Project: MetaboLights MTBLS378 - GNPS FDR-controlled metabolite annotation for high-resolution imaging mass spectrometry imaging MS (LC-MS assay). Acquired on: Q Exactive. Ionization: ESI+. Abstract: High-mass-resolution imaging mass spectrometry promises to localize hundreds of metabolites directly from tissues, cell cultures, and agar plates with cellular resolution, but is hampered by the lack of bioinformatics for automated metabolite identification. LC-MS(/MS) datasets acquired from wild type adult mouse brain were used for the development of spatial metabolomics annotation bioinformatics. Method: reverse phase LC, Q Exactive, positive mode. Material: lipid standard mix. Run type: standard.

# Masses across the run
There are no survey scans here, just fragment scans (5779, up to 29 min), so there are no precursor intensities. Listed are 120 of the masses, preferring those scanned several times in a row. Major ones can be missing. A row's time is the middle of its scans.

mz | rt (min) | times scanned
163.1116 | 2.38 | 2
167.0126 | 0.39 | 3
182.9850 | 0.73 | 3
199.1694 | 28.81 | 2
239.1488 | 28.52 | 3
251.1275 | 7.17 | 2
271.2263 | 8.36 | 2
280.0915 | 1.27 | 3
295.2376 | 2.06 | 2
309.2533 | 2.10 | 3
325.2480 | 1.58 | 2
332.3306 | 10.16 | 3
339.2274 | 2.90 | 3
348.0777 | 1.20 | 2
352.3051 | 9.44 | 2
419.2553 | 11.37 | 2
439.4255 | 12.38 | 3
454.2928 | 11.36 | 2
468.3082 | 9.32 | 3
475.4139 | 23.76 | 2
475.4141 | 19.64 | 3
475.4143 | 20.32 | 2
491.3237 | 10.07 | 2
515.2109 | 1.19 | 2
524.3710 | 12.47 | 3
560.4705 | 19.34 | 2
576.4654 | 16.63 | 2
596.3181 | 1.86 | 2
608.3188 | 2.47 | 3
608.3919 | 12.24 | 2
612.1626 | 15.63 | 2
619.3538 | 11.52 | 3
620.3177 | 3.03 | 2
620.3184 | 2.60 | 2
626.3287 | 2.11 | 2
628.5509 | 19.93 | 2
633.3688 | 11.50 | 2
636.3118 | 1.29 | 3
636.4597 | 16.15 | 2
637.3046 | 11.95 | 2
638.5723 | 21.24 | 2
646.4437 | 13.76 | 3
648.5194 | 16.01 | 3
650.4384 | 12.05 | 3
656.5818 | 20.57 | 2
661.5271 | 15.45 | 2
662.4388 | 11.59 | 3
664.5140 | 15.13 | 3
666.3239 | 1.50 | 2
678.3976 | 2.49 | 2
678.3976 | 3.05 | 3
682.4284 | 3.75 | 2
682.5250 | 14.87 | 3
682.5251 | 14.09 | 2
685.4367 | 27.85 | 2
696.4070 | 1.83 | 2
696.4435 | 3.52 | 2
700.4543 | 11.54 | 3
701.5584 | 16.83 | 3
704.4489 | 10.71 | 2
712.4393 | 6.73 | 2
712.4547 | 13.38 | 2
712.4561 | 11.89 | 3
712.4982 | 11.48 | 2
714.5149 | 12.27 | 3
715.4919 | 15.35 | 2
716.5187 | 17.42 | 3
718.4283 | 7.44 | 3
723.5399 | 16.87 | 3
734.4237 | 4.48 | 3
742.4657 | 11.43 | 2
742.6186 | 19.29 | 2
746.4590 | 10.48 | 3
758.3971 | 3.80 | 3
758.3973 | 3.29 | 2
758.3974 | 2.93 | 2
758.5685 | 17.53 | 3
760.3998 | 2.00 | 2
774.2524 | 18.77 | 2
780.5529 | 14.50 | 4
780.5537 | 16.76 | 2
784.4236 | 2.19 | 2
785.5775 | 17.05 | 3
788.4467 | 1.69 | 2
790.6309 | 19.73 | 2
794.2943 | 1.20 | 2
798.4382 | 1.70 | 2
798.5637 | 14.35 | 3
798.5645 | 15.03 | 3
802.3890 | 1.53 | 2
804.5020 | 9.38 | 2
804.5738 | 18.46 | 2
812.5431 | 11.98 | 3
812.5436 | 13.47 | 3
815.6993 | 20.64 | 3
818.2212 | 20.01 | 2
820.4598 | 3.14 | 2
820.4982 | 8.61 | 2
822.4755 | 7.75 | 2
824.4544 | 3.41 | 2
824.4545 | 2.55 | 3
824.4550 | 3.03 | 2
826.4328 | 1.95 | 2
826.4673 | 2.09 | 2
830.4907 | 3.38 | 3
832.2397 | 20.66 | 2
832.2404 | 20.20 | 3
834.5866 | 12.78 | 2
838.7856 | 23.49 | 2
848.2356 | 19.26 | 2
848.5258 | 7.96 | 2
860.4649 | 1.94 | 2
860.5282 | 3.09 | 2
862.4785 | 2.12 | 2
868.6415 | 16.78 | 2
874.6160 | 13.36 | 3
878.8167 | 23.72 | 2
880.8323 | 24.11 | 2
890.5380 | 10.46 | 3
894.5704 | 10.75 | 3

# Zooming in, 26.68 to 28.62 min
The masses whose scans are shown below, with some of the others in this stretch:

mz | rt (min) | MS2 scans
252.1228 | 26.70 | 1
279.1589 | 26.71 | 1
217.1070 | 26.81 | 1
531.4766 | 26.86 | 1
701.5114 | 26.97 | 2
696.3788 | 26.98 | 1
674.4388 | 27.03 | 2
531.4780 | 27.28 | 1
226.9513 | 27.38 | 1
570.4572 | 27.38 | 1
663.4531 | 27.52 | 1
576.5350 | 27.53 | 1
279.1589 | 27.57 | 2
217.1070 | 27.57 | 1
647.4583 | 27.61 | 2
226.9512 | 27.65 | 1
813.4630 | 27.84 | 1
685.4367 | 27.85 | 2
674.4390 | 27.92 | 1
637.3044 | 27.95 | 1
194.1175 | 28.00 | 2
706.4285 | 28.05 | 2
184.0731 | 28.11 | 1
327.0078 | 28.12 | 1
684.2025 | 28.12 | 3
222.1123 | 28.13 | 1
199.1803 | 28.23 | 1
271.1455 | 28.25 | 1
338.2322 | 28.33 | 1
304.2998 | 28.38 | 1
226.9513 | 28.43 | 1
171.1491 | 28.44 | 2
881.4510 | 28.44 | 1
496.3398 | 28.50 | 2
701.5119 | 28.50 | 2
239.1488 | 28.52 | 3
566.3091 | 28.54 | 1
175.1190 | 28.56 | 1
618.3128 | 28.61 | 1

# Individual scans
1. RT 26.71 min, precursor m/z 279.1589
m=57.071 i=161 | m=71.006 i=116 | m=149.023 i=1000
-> C16H23O4+; most likely C16H22O4 as [M+H]+. No structure assigned. Estimated probability 1.00. Class: Benzene and substituted derivatives.
Fragment ions: 57.071 C4H9+; 149.023 C8H5O3+

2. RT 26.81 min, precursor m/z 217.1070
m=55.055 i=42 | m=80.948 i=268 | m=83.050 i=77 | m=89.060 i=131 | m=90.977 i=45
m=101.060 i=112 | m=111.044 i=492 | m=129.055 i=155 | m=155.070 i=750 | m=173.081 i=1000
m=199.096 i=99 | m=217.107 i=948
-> C10H17O5+; most likely C10H16O5 as [M+H]+. No structure assigned. Estimated probability 0.78.
Fragment ions: 55.055 C4H7+; 83.050 C5H7O+; 89.060 C4H9O2+; 101.060 C5H9O2+; 111.044 C6H7O2+; 129.055 C6H9O3+; 155.070 C8H11O3+; 173.081 C8H13O4+; 199.096 C10H15O4+; 217.107 precursor
Chance of each structure: Lactone G (AA-DEG), O=C1CCCCC(=O)OCCOCCO1 as [M+H]+ (0.29); bis(2-hydroxyethyl) hexanedioate, O=C(CCCCC(=O)OCCO)OCCO as [M+H-H2O]+ (0.05); not listed (0.66)

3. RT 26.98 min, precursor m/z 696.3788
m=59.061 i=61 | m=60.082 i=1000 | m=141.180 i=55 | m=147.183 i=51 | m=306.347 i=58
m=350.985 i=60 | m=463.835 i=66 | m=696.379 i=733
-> By mass alone: 60.082 C3H10N+. Ranked ion formulas (unconfirmed): C32H58NO15+ 0.36.

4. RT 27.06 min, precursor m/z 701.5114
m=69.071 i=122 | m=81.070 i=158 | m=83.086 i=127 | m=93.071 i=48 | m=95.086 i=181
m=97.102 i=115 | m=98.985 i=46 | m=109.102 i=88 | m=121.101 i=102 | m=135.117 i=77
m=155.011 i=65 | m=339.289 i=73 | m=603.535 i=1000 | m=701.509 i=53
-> Ion formula C39H74O8P+; adduct and structure open.

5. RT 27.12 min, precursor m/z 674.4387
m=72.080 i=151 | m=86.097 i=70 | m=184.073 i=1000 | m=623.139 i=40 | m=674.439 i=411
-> A weak lead: PS 29:1, C35H66NO10P, [M+H-H2O]+. Estimated probability 0.51.
Fragment ions: 72.080 C4H10N+; 86.097 C5H12N+; 674.439 precursor

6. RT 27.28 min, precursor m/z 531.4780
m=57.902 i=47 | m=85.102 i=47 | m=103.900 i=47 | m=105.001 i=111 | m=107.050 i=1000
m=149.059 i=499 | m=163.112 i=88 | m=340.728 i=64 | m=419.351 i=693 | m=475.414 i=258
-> Best ion formula, uncertain: C35H63O3+. This scan alone may not settle the call.

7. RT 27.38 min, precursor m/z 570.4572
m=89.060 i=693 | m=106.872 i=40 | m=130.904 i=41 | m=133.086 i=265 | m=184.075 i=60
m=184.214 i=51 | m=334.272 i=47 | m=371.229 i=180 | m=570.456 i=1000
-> By mass alone: 133.086 C6H13O3+, 89.060 C4H9O2+. Often a marker: 133.086 (polyethylene glycol unit), 89.060 (polyethylene glycol unit); isomers are possible.

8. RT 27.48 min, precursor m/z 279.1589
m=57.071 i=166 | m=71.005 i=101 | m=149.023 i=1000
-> Tentatively Dibutyl phthalate, CCCCOC(=O)c1ccccc1C(=O)OCCCC or a related isomer (C16H22O4, [M+H]+). Estimated probability 0.55.
Fragment ions: 57.071 C4H9+; 149.023 C8H5O3+

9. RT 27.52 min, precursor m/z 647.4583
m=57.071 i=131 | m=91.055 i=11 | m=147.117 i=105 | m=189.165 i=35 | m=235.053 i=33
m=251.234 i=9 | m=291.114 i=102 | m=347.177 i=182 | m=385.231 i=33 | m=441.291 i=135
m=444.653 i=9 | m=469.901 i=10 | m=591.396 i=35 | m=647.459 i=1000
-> Tentatively Irgafos 168, CC(C)(C)c1ccc(OP(Oc2ccc(C(C)(C)C)cc2C(C)(C)C)Oc2ccc(C(C)(C)C)cc2C(C)(C)C)c(C(C)(C)C)c1 or a related isomer (C42H63O3P, [M+H]+). Estimated probability 0.60.
Fragment ions: 57.071 C4H9+; 91.055 C7H7+; 147.117 C11H15+; 189.165 C14H21+; 235.053 C12H12O3P+; 347.177 C20H28O3P+; 647.459 precursor
Chance of each structure for C42H63O3P [M+H]+: Irgafos 168, CC(C)(C)c1ccc(OP(Oc2ccc(C(C)(C)C)cc2C(C)(C)C)Oc2ccc(C(C)(C)C)cc2C(C)(C)C)c(C(C)(C)C)c1 (0.30); tris(3,5-ditert-butylphenyl) phosphite, CC(C)(C)c1cc(OP(Oc2cc(C(C)(C)C)cc(C(C)(C)C)c2)Oc2cc(C(C)(C)C)cc(C(C)(C)C)c2)cc(C(C)(C)C)c1 (0.04); not listed (0.66)

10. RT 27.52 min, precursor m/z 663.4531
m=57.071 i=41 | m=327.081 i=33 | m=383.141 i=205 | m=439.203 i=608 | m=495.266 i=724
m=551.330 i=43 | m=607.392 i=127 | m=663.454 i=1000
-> Ion formula C42H64O4P+; adduct and structure open.

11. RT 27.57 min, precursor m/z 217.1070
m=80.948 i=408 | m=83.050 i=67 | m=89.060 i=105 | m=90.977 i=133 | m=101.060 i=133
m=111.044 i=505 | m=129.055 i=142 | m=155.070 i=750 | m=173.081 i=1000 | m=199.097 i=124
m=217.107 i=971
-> C10H17O5+; most likely C10H16O5 as [M+H]+. No structure assigned. Estimated probability 0.78.
Fragment ions: 83.050 C5H7O+; 89.060 C4H9O2+; 101.060 C5H9O2+; 111.044 C6H7O2+; 129.055 C6H9O3+; 155.070 C8H11O3+; 173.081 C8H13O4+; 199.097 C10H15O4+; 217.107 precursor
Chance of each structure: Lactone G (AA-DEG), O=C1CCCCC(=O)OCCOCCO1 as [M+H]+ (0.29); bis(2-hydroxyethyl) hexanedioate, O=C(CCCCC(=O)OCCO)OCCO as [M+H-H2O]+ (0.05); not listed (0.66)

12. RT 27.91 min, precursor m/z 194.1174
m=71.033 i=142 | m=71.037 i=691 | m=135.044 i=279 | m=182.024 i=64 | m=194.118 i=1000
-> Best ion formula, uncertain: C11H16NO2+. Estimated probability 0.73.
Fragment ions: 135.044 C8H7O2+; 194.118 precursor
Chance of each structure for C11H16NO2 [M]+: trimethyl-(2-oxo-2-phenoxyethyl)azanium, C[N+](C)(C)CC(=O)Oc1ccccc1 (0.12); not listed (0.88)

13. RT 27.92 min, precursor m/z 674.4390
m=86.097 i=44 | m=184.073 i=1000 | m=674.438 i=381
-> Best ion formula, uncertain: C35H65NO9P+. Estimated probability 0.90. Class: Glycerophospholipids.
Fragment ions: 86.097 C5H12N+; 674.438 precursor

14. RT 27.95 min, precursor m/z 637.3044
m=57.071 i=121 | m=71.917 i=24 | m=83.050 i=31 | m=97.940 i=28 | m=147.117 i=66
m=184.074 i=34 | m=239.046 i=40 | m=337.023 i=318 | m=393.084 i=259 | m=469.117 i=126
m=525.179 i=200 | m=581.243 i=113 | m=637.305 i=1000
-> Best ion formula, uncertain: C33H51O8P2+.

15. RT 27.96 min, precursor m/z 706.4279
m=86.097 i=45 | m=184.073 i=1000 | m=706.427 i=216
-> Best ion formula, uncertain: C35H65NO11P+.
Fragment ions: 86.097 C5H12N+; 706.427 precursor

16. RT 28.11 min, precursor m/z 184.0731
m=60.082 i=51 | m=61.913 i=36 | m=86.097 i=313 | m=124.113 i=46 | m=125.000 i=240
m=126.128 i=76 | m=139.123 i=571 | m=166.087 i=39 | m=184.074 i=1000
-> Ion formula C5H15NO4P+; adduct and structure open. This scan alone may not settle the call.

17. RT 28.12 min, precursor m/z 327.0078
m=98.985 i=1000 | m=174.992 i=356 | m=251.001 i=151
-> Best ion formula, uncertain: C9H19Cl3O4P+. Estimated probability 0.80.
Chance of each structure for C9H18Cl3O4P [M+H]+: Tris(2-chloropropyl) phosphate, CC(Cl)COP(=O)(OCC(C)Cl)OCC(C)Cl (0.19); Tris(1-chloro-2-propyl)phosphate, CC(CCl)OP(=O)(OC(C)CCl)OC(C)CCl (0.17); bis(1-chloropropan-2-yl) 2-chloropropyl phosphate, CC(Cl)COP(=O)(OC(C)CCl)OC(C)CCl (0.06); 1-chloropropan-2-yl bis(2-chloropropyl) phosphate, CC(Cl)COP(=O)(OCC(C)Cl)OC(C)CCl (0.04); Tris(3-chloropropyl) phosphate, O=P(OCCCCl)(OCCCCl)OCCCCl (0.04); not listed (0.50)

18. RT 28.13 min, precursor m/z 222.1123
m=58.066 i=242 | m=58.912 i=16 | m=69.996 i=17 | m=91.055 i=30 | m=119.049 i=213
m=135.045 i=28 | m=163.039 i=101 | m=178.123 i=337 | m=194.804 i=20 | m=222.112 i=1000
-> Ion formula C12H16NO3+; adduct and structure open. Estimated probability 1.00.
Fragment ions: 58.066 C3H8N+; 91.055 C7H7+; 119.049 C8H7O+; 135.045 C8H7O2+; 163.039 C9H7O3+; 178.123 C11H16NO+; 222.112 precursor
Chance of each structure for C12H16NO3 [M]+: C[N+](C)(C)CC(=O)c1ccc(C(=O)O)cc1 (in silico) (0.09); C[N+](C)(C)C(C(=O)O)C(=O)c1ccccc1 (in silico) (0.07); not listed (0.84)

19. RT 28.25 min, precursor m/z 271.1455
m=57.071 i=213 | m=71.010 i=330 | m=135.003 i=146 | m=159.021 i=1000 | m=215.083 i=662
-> C14H24O3P+; most likely C14H23O3P as [M+H]+. No structure assigned. Estimated probability 0.84.
Fragment ions: 57.071 C4H9+; 159.021 C6H8O3P+; 215.083 C10H16O3P+
Chance of each structure for C14H23O3P [M+H]+: (2,4-ditert-butylphenyl) dihydrogen phosphite, CC(C)(C)c1ccc(OP(O)O)c(C(C)(C)C)c1 (0.19); not listed (0.81)

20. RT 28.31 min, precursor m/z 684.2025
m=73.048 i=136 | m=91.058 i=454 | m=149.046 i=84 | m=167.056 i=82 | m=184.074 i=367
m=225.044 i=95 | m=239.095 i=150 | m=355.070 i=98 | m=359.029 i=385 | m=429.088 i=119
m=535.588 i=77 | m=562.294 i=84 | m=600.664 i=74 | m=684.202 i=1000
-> Reads as siloxane background ion. Estimated probability 0.95.

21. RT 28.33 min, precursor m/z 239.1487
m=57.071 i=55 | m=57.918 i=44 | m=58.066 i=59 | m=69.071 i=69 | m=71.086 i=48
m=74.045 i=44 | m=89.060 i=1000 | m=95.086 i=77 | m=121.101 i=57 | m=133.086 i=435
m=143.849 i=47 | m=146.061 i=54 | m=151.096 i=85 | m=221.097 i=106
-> Likely pentaethylene glycol, OCCOCCOCCOCCOCCO or a close isomer (C10H22O6, [M+H]+). Estimated probability 0.80.
Fragment ions: 57.071 C4H9+; 69.071 C5H9+; 71.086 C5H11+; 89.060 C4H9O2+; 95.086 C7H11+; 121.101 C9H13+; 133.086 C6H13O3+; 151.096 C6H15O4+
Chance of each structure for C10H22O6 [M+H]+: pentaethylene glycol, OCCOCCOCCOCCOCCO (0.49); not listed (0.51)

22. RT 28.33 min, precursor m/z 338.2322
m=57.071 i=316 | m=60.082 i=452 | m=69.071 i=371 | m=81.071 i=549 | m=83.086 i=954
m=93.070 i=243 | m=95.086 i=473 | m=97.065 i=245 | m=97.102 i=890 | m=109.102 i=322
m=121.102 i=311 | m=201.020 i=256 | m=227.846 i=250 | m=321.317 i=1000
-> Ion formula C19H32NO4+; adduct and structure open. Estimated probability 0.92.
Fragment ions: 57.071 C4H9+; 69.071 C5H9+; 81.071 C6H9+; 83.086 C6H11+; 93.070 C7H9+; 95.086 C7H11+; 97.065 C6H9O+; 97.102 C7H13+; 109.102 C8H13+; 121.102 C9H13+

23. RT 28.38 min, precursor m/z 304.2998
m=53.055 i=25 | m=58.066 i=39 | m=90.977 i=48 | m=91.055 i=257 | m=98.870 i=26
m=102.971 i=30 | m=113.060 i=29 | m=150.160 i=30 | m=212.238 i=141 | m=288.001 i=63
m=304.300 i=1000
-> Tentatively Benzododecinium, CCCCCCCCCCCC[N+](C)(C)Cc1ccccc1 or a related isomer (C21H38N, [M]+). The call may need more than this one scan. Estimated probability 0.59.
Fragment ions: 58.066 C3H8N+; 91.055 C7H7+; 212.238 C14H30N+; 304.300 precursor

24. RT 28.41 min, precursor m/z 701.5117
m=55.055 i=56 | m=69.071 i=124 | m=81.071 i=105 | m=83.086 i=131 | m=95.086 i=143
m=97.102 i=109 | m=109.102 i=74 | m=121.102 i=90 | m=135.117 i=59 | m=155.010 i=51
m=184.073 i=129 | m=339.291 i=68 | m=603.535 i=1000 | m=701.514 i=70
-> C39H74O8P+; most likely C39H73O8P as [M+H]+. No structure assigned. Estimated probability 0.98.
Fragment ions: 55.055 C4H7+; 69.071 C5H9+; 81.071 C6H9+; 83.086 C6H11+; 95.086 C7H11+; 97.102 C7H13+; 109.102 C8H13+; 121.102 C9H13+; 135.117 C10H15+; 155.010 C3H8O5P+; 339.291 C21H39O3+; 603.535 C39H71O4+; 701.514 precursor

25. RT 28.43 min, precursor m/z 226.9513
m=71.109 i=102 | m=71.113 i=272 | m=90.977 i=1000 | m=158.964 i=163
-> Reads as salt cluster ion. This scan alone may not settle the call. Estimated probability 0.78.

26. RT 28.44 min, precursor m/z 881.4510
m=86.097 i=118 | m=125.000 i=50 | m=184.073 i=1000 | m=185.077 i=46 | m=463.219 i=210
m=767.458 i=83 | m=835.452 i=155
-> Neutral losses: CH2O2 to 835.452. By mass alone: 86.097 C5H12N+.

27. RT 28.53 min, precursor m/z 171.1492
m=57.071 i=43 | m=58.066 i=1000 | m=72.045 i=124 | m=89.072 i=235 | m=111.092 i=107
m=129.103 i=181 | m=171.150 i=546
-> Ion formula C9H19N2O+; adduct and structure open. Estimated probability 1.00.
Fragment ions: 57.071 C4H9+; 58.066 C3H8N+; 72.045 C3H6NO+; 89.072 C3H9N2O+; 111.092 C6H11N2+; 129.103 C6H13N2O+; 171.150 precursor
Chance of each structure for C9H18N2O [M+H]+: 3-Cyclohexyl-1,1-dimethylurea, CN(C)C(=O)NC1CCCCC1 (0.11); not listed (0.89)

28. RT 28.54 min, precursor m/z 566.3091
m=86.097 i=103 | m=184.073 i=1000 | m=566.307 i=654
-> By mass alone: 86.097 C5H12N+. Ranked ion formulas (unconfirmed): C28H49KNO8+ 0.32; C31H45NNaO7+ 0.09.

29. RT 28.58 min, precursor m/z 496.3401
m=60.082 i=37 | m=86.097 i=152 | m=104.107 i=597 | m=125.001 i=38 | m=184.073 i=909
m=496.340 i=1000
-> [M+H]+ of LPC 16:0, C24H50NO7P (rule-based lipid annotation).
Fragment ions: 60.082 C3H10N+; 86.097 C5H12N+; 104.107 C5H14NO+; 496.340 precursor

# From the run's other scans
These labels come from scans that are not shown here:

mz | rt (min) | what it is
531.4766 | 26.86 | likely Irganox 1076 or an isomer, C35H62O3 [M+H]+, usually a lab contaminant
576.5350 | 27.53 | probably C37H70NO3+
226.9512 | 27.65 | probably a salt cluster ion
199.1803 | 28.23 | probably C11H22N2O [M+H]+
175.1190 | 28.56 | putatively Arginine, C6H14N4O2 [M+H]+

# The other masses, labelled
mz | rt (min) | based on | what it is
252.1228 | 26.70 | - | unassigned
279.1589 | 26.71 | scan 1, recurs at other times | probably C16H22O4 [M+H]+ (perhaps background, or a peak's tail)
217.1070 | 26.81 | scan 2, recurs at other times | probably C10H16O5 [M+H]+ (perhaps background, or a peak's tail)
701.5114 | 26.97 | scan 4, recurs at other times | probably C39H74O8P+ (perhaps background, or a peak's tail)
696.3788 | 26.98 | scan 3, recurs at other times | unassigned (perhaps background, or a peak's tail)
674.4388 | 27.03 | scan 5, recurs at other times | tentatively PS 29:1, C35H66NO10P [M+H-H2O]+ (perhaps background, or a peak's tail)
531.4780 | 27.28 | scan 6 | tentatively C35H63O3+
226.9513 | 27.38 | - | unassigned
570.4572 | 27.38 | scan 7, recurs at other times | unassigned (perhaps background, or a peak's tail)
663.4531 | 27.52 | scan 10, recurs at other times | probably C42H64O4P+ (perhaps background, or a peak's tail)
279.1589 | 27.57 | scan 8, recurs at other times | tentatively Dibutyl phthalate or an isomer, C16H22O4 [M+H]+, usually a lab contaminant (perhaps background, or a peak's tail)
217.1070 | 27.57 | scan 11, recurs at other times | probably C10H16O5 [M+H]+ (perhaps background, or a peak's tail)
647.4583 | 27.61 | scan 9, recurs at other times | tentatively Irgafos 168 or an isomer, C42H63O3P [M+H]+, usually a lab contaminant (perhaps background, or a peak's tail)
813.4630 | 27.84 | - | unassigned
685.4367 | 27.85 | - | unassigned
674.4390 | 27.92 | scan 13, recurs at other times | tentatively C35H65NO9P+ (perhaps background, or a peak's tail)
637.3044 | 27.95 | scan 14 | tentatively C33H51O8P2+
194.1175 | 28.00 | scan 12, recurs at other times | tentatively C11H16NO2+ (perhaps background, or a peak's tail)
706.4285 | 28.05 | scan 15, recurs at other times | tentatively C35H65NO11P+ (perhaps background, or a peak's tail)
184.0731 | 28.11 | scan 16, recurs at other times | probably C5H15NO4P+ (perhaps background, or a peak's tail)
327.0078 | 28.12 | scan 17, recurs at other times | tentatively C9H19Cl3O4P+ (perhaps background, or a peak's tail)
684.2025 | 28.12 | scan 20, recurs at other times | probably a siloxane background ion (perhaps background, or a peak's tail)
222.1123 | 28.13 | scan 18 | C12H16NO3+
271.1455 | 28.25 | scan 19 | probably C14H23O3P [M+H]+
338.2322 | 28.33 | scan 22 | C19H32NO4+
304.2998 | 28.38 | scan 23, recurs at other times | tentatively Benzododecinium or an isomer, C21H38N [M]+, usually a lab contaminant (perhaps background, or a peak's tail)
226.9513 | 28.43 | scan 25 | probably a salt cluster ion
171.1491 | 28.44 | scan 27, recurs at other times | C9H19N2O+ (perhaps background, or a peak's tail)
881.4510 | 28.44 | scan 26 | unassigned
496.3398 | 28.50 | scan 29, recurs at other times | LPC 16:0, C24H50NO7P [M+H]+ (perhaps background, or a peak's tail)
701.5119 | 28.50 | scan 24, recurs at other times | probably C39H73O8P [M+H]+ (perhaps background, or a peak's tail)
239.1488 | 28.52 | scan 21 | likely pentaethylene glycol or an isomer, C10H22O6 [M+H]+, usually a lab contaminant
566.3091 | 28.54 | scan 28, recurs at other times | unassigned (perhaps background, or a peak's tail)
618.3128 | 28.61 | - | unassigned